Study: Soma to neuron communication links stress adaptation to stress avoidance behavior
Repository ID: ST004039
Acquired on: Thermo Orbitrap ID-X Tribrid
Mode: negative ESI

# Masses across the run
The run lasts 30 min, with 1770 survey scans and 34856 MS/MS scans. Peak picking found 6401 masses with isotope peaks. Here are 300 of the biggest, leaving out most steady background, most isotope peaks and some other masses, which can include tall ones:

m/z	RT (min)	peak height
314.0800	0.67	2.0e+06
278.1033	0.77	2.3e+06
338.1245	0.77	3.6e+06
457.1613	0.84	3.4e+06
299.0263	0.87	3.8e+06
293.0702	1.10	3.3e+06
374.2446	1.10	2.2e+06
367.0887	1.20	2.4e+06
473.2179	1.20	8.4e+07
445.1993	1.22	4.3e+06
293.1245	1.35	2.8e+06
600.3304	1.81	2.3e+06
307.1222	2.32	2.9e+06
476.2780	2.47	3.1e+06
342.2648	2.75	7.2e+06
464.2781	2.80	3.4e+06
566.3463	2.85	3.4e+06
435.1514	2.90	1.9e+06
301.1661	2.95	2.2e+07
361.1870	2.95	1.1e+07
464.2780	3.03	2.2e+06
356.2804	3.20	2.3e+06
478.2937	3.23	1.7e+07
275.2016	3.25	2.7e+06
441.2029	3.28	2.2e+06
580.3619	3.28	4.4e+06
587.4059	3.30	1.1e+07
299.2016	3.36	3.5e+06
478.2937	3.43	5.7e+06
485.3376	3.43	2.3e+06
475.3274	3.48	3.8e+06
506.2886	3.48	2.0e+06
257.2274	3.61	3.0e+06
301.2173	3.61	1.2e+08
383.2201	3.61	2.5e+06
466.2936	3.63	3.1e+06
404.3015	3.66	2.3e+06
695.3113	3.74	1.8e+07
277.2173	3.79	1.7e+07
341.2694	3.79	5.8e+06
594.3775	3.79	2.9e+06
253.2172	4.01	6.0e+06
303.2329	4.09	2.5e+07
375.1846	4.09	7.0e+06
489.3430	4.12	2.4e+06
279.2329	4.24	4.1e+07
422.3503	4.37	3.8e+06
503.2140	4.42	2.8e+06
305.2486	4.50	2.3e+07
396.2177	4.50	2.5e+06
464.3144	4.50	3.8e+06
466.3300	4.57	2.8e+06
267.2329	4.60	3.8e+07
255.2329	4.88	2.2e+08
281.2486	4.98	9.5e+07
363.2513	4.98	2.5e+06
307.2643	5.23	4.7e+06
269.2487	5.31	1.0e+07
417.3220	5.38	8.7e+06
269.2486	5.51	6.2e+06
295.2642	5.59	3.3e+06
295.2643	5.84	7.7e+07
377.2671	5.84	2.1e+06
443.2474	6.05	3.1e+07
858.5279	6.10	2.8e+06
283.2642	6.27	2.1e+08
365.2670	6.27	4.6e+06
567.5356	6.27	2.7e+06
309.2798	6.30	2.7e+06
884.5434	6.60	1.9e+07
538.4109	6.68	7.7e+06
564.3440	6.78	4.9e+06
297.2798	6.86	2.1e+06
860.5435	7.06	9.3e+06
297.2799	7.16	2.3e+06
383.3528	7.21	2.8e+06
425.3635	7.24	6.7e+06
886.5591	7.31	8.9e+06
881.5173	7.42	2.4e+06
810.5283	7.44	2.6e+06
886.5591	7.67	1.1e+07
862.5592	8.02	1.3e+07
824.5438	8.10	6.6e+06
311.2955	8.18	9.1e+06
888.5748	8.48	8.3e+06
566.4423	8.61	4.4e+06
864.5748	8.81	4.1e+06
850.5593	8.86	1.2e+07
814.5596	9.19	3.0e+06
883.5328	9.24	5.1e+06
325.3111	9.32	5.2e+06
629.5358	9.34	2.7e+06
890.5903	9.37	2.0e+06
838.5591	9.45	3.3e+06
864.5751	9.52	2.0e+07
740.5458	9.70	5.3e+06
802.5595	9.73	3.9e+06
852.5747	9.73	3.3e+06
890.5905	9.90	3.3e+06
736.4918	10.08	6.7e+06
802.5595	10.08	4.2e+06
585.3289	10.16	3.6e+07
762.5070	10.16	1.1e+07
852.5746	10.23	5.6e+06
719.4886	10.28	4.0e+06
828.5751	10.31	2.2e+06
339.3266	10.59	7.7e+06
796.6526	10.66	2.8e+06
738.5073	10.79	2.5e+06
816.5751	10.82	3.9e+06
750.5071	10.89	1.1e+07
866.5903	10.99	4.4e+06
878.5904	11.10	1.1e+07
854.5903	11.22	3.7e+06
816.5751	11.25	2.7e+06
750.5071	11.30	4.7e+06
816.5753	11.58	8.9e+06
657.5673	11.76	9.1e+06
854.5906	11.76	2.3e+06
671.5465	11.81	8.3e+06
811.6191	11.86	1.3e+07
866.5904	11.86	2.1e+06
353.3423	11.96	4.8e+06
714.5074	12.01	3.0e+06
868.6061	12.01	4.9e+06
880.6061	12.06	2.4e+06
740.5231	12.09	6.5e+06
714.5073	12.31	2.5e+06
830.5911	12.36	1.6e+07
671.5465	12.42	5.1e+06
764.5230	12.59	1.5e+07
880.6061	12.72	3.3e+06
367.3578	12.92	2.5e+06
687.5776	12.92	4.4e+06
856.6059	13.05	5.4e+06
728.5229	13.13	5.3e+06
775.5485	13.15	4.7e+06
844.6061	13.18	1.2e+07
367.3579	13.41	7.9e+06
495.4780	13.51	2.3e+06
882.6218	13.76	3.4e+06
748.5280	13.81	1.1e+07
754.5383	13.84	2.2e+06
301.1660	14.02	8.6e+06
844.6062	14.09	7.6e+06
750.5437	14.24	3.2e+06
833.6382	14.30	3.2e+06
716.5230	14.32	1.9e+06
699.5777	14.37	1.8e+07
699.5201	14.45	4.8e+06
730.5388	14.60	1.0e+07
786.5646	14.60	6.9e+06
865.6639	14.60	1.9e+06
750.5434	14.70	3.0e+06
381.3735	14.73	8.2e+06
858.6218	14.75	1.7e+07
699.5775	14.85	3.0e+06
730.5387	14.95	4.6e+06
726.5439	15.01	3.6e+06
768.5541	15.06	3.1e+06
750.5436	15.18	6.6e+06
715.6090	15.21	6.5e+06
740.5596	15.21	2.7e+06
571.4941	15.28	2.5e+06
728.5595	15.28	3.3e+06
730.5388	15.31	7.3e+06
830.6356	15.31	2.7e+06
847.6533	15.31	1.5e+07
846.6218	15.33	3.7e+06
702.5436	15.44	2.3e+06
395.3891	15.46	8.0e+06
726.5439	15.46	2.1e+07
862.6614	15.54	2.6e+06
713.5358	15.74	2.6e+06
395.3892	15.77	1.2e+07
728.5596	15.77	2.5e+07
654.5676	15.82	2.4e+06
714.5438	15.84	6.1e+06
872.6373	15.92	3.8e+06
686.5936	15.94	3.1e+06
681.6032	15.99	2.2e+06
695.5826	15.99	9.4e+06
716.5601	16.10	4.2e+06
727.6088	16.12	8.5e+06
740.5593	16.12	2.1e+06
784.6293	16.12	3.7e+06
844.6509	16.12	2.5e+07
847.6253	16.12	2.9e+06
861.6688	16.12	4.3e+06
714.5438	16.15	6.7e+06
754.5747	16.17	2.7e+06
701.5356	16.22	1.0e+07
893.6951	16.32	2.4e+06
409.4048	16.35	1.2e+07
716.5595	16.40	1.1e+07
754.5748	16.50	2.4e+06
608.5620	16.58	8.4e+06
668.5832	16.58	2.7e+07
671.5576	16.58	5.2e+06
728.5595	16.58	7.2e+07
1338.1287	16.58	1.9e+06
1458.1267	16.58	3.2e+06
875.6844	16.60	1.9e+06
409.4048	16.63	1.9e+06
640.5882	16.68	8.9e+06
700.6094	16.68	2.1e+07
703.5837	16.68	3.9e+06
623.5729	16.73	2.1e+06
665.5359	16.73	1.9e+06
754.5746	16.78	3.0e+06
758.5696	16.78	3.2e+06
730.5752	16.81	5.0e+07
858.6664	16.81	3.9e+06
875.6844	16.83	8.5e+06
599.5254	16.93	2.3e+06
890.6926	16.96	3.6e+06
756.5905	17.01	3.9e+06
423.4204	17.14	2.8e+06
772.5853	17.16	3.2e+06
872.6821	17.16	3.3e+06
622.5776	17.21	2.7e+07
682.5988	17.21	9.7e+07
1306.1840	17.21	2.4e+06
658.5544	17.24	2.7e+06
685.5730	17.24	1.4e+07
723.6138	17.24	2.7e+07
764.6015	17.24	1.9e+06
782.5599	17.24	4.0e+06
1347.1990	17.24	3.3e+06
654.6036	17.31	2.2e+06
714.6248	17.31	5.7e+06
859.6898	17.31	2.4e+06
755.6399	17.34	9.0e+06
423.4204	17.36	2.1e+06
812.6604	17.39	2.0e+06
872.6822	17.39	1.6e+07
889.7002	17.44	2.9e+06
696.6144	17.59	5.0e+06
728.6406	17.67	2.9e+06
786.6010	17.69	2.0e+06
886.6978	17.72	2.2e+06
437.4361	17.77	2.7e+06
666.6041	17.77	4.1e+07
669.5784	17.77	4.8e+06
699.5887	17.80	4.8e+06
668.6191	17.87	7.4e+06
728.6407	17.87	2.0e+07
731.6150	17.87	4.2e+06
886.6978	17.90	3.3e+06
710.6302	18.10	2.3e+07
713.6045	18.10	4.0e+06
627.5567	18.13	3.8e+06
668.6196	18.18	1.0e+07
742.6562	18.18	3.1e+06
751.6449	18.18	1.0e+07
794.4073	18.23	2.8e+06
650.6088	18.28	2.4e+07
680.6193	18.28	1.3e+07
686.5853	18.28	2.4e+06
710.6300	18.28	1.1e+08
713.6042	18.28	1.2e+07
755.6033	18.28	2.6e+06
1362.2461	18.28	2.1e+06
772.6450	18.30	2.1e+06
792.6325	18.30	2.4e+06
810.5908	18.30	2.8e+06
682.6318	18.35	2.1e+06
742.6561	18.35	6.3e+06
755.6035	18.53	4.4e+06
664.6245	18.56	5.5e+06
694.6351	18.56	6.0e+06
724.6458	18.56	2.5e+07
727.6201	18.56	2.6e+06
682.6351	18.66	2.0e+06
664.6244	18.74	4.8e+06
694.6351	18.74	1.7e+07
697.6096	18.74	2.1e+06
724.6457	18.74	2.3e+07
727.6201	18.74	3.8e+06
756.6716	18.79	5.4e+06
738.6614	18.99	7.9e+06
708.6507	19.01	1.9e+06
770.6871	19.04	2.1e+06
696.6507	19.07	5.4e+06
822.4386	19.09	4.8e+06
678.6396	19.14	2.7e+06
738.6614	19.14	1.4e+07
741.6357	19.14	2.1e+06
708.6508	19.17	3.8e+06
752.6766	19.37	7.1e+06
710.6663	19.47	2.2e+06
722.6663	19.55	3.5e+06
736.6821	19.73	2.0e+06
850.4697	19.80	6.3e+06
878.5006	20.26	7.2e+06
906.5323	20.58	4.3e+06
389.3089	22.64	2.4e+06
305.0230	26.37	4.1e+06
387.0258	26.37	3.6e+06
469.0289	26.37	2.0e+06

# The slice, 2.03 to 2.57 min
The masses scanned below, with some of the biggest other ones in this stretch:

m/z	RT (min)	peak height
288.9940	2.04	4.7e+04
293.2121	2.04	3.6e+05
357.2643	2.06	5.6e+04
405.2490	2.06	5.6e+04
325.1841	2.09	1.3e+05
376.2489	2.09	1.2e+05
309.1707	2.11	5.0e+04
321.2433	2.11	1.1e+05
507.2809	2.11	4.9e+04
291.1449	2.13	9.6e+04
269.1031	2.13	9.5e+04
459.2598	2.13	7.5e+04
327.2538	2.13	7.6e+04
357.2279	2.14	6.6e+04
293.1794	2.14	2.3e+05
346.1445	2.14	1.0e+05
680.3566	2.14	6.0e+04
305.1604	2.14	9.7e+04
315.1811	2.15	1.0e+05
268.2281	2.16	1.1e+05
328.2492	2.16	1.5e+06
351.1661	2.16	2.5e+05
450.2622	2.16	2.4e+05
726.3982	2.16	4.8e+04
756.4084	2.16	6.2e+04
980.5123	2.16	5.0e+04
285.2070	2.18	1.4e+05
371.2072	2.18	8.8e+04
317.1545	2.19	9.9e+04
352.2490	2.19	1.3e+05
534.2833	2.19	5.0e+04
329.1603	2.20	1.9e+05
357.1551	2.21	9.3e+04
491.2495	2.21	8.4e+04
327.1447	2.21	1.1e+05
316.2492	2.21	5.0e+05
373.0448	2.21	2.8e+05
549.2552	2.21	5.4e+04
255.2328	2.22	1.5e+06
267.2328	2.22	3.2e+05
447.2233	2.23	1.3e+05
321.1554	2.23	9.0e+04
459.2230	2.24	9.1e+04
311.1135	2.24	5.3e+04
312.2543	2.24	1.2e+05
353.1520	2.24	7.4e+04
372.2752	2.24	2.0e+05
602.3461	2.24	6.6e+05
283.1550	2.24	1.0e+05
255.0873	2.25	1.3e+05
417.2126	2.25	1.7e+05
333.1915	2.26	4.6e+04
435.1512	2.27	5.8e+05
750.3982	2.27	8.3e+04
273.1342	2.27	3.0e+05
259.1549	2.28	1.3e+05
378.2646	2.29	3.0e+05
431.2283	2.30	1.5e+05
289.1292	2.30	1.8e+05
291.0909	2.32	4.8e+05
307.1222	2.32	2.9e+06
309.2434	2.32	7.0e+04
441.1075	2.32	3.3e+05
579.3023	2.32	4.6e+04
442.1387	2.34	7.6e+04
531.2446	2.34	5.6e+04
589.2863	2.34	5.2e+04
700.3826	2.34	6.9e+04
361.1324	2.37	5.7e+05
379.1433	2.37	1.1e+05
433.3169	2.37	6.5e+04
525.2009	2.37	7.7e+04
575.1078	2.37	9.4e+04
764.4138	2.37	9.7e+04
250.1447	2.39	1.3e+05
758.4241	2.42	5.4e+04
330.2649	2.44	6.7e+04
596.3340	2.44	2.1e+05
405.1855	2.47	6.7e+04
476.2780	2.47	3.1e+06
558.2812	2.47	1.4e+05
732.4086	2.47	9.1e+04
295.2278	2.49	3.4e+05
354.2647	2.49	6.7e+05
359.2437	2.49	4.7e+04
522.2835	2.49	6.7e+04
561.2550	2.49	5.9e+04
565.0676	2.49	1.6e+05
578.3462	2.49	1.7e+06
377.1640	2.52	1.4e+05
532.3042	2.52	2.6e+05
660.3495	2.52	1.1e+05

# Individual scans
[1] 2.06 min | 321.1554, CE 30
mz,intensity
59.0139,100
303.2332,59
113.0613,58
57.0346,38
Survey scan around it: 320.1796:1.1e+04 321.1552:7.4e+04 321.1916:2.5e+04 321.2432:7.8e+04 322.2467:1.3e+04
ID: Ion formula C14H25O8-; adduct and structure open. Confidence 0.92.
Peak assignments:
57.0346 C3H5O-
59.0139 C2H3O2-
113.0613 C6H9O2-

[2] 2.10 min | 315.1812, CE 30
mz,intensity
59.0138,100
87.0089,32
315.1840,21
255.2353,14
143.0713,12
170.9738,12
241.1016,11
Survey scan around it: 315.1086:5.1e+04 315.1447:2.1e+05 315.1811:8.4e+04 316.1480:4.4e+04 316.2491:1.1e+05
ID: Ion formula C16H27O6-; adduct and structure open. Confidence 0.99.
Peak assignments:
59.0138 C2H3O2-
87.0089 C3H3O3-
143.0713 C7H11O3-
315.1840 C16H27O6- (precursor)

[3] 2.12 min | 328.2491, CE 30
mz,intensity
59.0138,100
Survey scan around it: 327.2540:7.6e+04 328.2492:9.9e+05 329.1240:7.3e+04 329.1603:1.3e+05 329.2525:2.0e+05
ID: Ion formula C18H34NO4-; adduct and structure open. Confidence 0.97.
Peak assignments:
59.0138 C2H3O2-

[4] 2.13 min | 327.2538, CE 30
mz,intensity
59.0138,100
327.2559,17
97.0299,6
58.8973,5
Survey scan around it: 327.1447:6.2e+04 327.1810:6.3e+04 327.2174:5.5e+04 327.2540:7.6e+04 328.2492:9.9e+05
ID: Ion formula C19H35O4-; adduct and structure open. Confidence 0.98.
Peak assignments:
59.0138 C2H3O2-
97.0299 C5H5O2-
327.2559 C19H35O4- (precursor)

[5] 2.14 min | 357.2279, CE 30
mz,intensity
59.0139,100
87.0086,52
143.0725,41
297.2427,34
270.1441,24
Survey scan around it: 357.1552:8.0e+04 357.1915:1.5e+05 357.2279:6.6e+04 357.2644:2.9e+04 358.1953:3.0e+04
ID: Ion formula C19H33O6-; adduct and structure open. Confidence 0.90.
Peak assignments:
59.0139 C2H3O2-
87.0086 C3H3O3-

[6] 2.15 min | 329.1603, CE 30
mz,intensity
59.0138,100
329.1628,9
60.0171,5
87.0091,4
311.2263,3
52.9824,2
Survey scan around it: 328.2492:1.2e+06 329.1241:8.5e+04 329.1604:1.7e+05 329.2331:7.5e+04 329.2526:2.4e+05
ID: Ion formula C16H25O7-; adduct and structure open. Another ion of the same compound would help confirm this. Confidence 0.94.
Peak assignments:
59.0138 C2H3O2-
87.0091 C3H3O3-
329.1628 C16H25O7- (precursor)

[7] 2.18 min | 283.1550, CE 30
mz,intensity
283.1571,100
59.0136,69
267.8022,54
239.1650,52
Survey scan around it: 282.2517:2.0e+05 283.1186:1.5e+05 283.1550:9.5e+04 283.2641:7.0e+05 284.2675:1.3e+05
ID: Ion formula C15H23O5-; adduct and structure open. Confidence 0.91.
Peak assignments:
59.0136 C2H3O2-
239.1650 C14H23O3-
283.1571 C15H23O5- (precursor)

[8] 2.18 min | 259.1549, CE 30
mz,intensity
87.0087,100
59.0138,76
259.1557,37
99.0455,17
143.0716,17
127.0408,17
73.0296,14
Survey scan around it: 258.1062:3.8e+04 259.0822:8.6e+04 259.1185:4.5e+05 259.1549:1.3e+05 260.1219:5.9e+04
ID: Ion formula C13H23O5-; adduct and structure open. Confidence 1.00.
Peak assignments:
59.0138 C2H3O2-
73.0296 C3H5O2-
87.0087 C3H3O3-
99.0455 C5H7O2-
127.0408 C6H7O3-
143.0716 C7H11O3-
259.1557 C13H23O5- (precursor)

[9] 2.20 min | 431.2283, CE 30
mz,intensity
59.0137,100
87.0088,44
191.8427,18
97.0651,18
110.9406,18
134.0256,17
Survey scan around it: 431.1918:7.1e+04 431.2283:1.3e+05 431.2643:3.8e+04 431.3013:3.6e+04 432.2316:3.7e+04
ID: Ion formula C21H35O9-; adduct and structure open. A better scan would help confirm this. Confidence 0.98. The spectrum may be mixed.
Peak assignments:
59.0137 C2H3O2-
87.0088 C3H3O3-
97.0651 C6H9O-

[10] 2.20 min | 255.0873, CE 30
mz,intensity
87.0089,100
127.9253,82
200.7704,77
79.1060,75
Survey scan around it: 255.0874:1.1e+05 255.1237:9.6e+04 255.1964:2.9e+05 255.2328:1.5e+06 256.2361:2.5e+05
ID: Best ion formula, uncertain: C12H15O6-. The spectrum may be mixed.

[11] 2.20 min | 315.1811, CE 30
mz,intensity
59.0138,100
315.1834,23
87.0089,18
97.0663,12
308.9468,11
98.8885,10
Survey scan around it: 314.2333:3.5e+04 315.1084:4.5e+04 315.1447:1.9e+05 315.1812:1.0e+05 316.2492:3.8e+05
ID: Ion formula C16H27O6-; adduct and structure open. Confidence 0.99.
Peak assignments:
59.0138 C2H3O2-
87.0089 C3H3O3-
97.0663 C6H9O-
315.1834 C16H27O6- (precursor)

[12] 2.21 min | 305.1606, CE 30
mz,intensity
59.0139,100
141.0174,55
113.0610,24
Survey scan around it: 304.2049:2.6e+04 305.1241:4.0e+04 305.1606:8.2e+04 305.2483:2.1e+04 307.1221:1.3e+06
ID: Best ion formula, uncertain: C14H25O7-. A better scan would help confirm this. Confidence 0.81. The spectrum may be mixed.
Peak assignments:
59.0139 C2H3O2-
113.0610 C6H9O2-

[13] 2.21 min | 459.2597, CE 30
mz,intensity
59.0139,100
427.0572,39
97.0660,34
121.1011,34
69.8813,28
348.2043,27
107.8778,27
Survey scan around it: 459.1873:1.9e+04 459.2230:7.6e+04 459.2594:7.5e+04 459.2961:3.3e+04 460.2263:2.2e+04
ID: Best ion formula, uncertain: C23H39O9-. Another ion of the same compound would help confirm this. The spectrum may be mixed.

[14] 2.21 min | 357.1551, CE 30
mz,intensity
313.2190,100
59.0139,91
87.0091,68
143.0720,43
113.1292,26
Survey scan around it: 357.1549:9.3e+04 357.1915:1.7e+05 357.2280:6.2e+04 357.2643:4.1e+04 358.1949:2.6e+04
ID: Best ion formula, uncertain: C17H25O8-. Confidence 0.60. The spectrum may be mixed.
Peak assignments:
59.0139 C2H3O2-
87.0091 C3H3O3-
143.0720 C7H11O3-

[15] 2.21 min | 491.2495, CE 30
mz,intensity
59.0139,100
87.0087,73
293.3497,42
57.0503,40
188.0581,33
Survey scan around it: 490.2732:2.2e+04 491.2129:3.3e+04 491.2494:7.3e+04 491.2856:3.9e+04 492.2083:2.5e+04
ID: Best ion formula, uncertain: C23H39O11-. Confidence 0.62.
Peak assignments:
59.0139 C2H3O2-
87.0087 C3H3O3-

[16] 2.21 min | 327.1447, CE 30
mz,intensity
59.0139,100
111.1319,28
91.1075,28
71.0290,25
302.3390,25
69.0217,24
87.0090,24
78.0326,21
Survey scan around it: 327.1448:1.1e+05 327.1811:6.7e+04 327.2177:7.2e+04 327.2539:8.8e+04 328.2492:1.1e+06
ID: Best ion formula, uncertain: C16H23O7-. A better scan would help confirm this. Confidence 0.90. The spectrum may be mixed.
Peak assignments:
59.0139 C2H3O2-
87.0090 C3H3O3-

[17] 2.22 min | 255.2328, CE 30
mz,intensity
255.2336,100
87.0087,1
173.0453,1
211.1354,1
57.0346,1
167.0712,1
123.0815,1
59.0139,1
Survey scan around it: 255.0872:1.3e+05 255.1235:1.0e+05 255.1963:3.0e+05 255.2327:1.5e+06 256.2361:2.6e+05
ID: Likely formula C16H32O2 ([M-H]-, ion C16H31O2-).

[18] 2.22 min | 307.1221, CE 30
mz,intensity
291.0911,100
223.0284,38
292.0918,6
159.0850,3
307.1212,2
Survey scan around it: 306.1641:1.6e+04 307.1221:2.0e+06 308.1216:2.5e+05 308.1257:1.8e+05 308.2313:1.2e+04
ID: Candidate ion formulas, none certain: C13H23O6S- 0.76. The first would be C13H24O6S as [M-H]-. If C13H23O6S-: fragment formulas: 291.0911 C12H19O6S-, 223.0284 C7H11O6S-. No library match.

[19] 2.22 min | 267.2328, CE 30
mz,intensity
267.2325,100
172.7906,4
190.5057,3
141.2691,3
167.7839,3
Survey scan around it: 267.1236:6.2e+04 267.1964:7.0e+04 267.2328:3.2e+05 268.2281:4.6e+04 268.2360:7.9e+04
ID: Ion formula C17H31O2-; adduct and structure open. A better scan would help confirm this.

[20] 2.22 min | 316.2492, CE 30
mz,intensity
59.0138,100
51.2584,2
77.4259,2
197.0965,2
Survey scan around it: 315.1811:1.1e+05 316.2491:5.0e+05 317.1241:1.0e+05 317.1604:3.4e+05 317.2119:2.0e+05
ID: Likely formula C17H35NO4 ([M-H]-, ion C17H34NO4-). Confidence 0.74.
Peak assignments:
59.0138 C2H3O2-

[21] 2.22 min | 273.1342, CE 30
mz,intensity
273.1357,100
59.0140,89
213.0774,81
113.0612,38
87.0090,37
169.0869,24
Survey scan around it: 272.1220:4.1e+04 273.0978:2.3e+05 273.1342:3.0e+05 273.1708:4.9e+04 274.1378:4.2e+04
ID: Ion formula C13H21O6-; adduct and structure open. Confidence 0.99.
Peak assignments:
59.0140 C2H3O2-
87.0090 C3H3O3-
113.0612 C6H9O2-
169.0869 C9H13O3-
213.0774 C10H13O5-
273.1357 C13H21O6- (precursor)

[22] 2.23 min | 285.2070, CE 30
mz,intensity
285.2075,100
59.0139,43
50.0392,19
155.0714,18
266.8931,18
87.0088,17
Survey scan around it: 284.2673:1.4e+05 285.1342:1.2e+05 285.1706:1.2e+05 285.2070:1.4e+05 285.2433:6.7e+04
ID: Ion formula C16H29O4-; adduct and structure open. Confidence 0.95.
Peak assignments:
59.0139 C2H3O2-
87.0088 C3H3O3-
155.0714 C8H11O3-
285.2075 C16H29O4- (precursor)

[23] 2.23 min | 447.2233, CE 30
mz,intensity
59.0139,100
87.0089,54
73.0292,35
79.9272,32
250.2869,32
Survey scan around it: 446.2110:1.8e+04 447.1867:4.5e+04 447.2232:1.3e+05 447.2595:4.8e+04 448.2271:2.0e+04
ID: Ion formula C21H35O10-; adduct and structure open. Confidence 0.97.
Peak assignments:
59.0139 C2H3O2-
73.0292 C3H5O2-
87.0089 C3H3O3-

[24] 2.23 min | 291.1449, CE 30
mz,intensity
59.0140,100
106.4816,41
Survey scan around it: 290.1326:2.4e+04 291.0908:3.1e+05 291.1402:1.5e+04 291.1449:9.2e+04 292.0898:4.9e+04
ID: Ion formula C13H23O7-; adduct and structure open. Another ion of the same compound would help confirm this. Confidence 0.97. The spectrum may be mixed.
Peak assignments:
59.0140 C2H3O2-

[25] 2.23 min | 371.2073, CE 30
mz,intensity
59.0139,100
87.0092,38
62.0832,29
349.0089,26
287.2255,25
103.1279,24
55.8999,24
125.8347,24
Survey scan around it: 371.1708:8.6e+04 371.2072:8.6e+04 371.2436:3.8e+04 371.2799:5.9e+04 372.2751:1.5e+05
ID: Best ion formula, uncertain: C19H31O7-. The spectrum may be mixed.

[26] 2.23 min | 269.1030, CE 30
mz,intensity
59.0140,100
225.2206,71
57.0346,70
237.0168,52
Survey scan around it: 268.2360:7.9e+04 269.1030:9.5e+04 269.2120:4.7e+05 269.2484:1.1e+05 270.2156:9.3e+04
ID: Ion formula C13H17O6-; adduct and structure open. Confidence 0.91.
Peak assignments:
57.0346 C3H5O-
59.0140 C2H3O2-

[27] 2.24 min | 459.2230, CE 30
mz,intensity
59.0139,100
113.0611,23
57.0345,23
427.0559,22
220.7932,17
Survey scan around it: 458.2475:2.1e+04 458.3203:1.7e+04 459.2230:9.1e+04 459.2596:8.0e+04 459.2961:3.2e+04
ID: Best ion formula, uncertain: C22H35O10-. A better scan would help confirm this. Confidence 0.85. The spectrum may be mixed.
Peak assignments:
57.0345 C3H5O-
59.0139 C2H3O2-
113.0611 C6H9O2-

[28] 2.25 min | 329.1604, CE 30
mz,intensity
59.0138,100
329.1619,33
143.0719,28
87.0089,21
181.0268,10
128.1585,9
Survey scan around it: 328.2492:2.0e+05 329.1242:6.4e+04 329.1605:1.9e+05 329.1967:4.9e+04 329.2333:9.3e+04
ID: Ion formula C16H25O7-; adduct and structure open. Another ion of the same compound would help confirm this. Confidence 0.93.
Peak assignments:
59.0138 C2H3O2-
87.0089 C3H3O3-
143.0719 C7H11O3-
329.1619 C16H25O7- (precursor)

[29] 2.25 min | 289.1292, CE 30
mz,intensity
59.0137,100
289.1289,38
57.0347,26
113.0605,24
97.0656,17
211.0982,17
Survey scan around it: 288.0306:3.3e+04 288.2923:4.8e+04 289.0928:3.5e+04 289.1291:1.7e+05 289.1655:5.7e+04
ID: Likely formula C13H22O7 ([M-H]-, ion C13H21O7-). Confidence 0.73.
Peak assignments:
57.0347 C3H5O-
59.0137 C2H3O2-
97.0656 C6H9O-
113.0605 C6H9O2-
211.0982 C11H15O4-
289.1289 C13H21O7- (precursor)

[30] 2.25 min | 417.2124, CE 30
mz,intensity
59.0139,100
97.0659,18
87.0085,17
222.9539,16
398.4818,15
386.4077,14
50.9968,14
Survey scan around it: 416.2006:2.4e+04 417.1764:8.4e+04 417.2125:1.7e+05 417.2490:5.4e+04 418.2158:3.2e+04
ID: Ion formula C20H33O9-; adduct and structure open. Confidence 0.97.
Peak assignments:
59.0139 C2H3O2-
87.0085 C3H3O3-
97.0659 C6H9O-

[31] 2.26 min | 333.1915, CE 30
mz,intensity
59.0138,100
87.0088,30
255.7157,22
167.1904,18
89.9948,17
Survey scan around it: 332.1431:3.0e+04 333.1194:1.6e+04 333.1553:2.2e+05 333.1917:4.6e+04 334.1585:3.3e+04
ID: Ion formula C16H29O7-; adduct and structure open. Confidence 0.91.
Peak assignments:
59.0138 C2H3O2-
87.0088 C3H3O3-

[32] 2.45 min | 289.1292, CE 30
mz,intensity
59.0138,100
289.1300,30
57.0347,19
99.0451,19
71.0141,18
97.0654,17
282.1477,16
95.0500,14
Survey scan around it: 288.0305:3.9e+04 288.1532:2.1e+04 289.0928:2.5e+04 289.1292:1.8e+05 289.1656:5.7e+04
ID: Ion formula C13H21O7-; adduct and structure open. A better scan would help confirm this. Confidence 0.97.
Peak assignments:
57.0347 C3H5O-
59.0138 C2H3O2-
71.0141 C3H3O2-
95.0500 C6H7O-
97.0654 C6H9O-
99.0451 C5H7O2-
289.1300 C13H21O7- (precursor)

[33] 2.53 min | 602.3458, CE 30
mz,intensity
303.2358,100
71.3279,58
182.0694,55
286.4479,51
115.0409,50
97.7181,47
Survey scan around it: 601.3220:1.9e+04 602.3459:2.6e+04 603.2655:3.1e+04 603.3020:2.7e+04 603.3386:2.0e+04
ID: Best ion formula, uncertain: C30H53NO9P-. A better scan would help confirm this. Much of the strong signal is not assigned to this ion.

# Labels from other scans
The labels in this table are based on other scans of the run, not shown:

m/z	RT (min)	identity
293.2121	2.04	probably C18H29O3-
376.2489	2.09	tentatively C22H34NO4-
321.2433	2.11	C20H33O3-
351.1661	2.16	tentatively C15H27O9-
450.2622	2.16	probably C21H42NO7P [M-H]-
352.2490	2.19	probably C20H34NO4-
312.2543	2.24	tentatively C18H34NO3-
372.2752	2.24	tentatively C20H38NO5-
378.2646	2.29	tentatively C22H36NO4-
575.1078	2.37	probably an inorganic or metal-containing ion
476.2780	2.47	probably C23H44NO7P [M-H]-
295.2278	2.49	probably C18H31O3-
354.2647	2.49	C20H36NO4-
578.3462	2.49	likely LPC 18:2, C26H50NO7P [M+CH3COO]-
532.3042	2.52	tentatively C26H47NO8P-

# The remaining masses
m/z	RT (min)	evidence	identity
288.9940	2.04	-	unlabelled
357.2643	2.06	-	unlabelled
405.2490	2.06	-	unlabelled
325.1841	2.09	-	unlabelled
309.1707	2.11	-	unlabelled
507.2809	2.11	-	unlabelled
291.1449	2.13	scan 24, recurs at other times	probably C13H23O7- (the spectrum may be mixed) (perhaps background, or a peak's tail)
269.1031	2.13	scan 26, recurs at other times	C13H17O6- (perhaps background, or a peak's tail)
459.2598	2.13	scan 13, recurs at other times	tentatively C23H39O9- (the spectrum may be mixed) (perhaps background, or a peak's tail)
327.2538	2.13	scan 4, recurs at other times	C19H35O4- (perhaps background, or a peak's tail)
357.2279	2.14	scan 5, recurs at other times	C19H33O6- (perhaps background, or a peak's tail)
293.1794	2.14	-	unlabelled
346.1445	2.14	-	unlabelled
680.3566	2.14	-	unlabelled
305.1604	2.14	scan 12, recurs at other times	tentatively C14H25O7- (the spectrum may be mixed) (perhaps background, or a peak's tail)
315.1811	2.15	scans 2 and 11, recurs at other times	C16H27O6- (perhaps background, or a peak's tail)
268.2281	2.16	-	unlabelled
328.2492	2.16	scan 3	C18H34NO4-
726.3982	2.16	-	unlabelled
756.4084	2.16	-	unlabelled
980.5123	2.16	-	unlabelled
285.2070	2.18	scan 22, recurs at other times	C16H29O4- (perhaps background, or a peak's tail)
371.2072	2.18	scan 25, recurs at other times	tentatively C19H31O7- (the spectrum may be mixed) (perhaps background, or a peak's tail)
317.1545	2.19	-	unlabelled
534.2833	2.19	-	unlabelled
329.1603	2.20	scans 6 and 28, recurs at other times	probably C16H25O7- (perhaps background, or a peak's tail)
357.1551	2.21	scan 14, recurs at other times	tentatively C17H25O8- (the spectrum may be mixed) (perhaps background, or a peak's tail)
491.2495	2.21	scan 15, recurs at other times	tentatively C23H39O11- (perhaps background, or a peak's tail)
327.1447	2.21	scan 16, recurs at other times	tentatively C16H23O7- (the spectrum may be mixed) (perhaps background, or a peak's tail)
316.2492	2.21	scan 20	probably C17H35NO4 [M-H]-
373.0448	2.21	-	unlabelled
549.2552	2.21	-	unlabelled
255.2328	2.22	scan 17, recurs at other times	probably C16H32O2 [M-H]- (perhaps background, or a peak's tail)
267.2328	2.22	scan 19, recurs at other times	probably C17H31O2- (perhaps background, or a peak's tail)
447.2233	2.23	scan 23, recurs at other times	C21H35O10- (perhaps background, or a peak's tail)
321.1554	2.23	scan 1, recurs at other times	C14H25O8- (perhaps background, or a peak's tail)
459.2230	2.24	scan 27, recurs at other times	tentatively C22H35O10- (the spectrum may be mixed) (perhaps background, or a peak's tail)
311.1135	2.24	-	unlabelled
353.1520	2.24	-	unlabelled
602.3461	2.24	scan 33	tentatively C30H53NO9P- (the spectrum may be mixed)
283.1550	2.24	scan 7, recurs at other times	C15H23O5- (perhaps background, or a peak's tail)
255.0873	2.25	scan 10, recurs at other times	tentatively C12H15O6- (the spectrum may be mixed) (perhaps background, or a peak's tail)
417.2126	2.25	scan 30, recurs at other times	C20H33O9- (perhaps background, or a peak's tail)
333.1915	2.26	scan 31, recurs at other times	C16H29O7- (perhaps background, or a peak's tail)
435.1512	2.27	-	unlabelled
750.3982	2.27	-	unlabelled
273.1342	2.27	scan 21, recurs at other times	C13H21O6- (perhaps background, or a peak's tail)
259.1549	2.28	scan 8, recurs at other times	C13H23O5- (perhaps background, or a peak's tail)
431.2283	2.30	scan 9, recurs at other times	probably C21H35O9- (the spectrum may be mixed) (perhaps background, or a peak's tail)
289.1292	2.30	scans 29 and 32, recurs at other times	probably C13H22O7 [M-H]- (perhaps background, or a peak's tail)
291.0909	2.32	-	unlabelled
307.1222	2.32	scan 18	unlabelled
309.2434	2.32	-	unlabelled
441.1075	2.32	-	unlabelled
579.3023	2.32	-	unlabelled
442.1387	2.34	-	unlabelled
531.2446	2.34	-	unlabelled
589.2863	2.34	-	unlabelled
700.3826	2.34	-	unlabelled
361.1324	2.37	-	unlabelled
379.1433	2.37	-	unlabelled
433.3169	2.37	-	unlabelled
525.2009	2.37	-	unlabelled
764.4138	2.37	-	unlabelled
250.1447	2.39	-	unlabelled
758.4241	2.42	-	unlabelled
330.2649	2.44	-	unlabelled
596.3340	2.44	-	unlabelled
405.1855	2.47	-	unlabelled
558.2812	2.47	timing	probably [M-H+CH3COONa]- of the molecule that gives 476.2780 (C23H44NO7P)
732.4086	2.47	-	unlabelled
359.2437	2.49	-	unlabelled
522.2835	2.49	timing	probably [M+HCOO]- of the molecule that gives 476.2780 (C23H44NO7P)
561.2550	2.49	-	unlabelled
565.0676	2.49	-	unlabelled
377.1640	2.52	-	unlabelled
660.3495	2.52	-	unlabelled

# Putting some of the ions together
- At 2.47 min, 3 masses probably come from one molecule, C23H44NO7P: 476.2780 [M-H]-, 522.2835 [M+HCOO]- and 558.2812 [M-H+CH3COONa]-.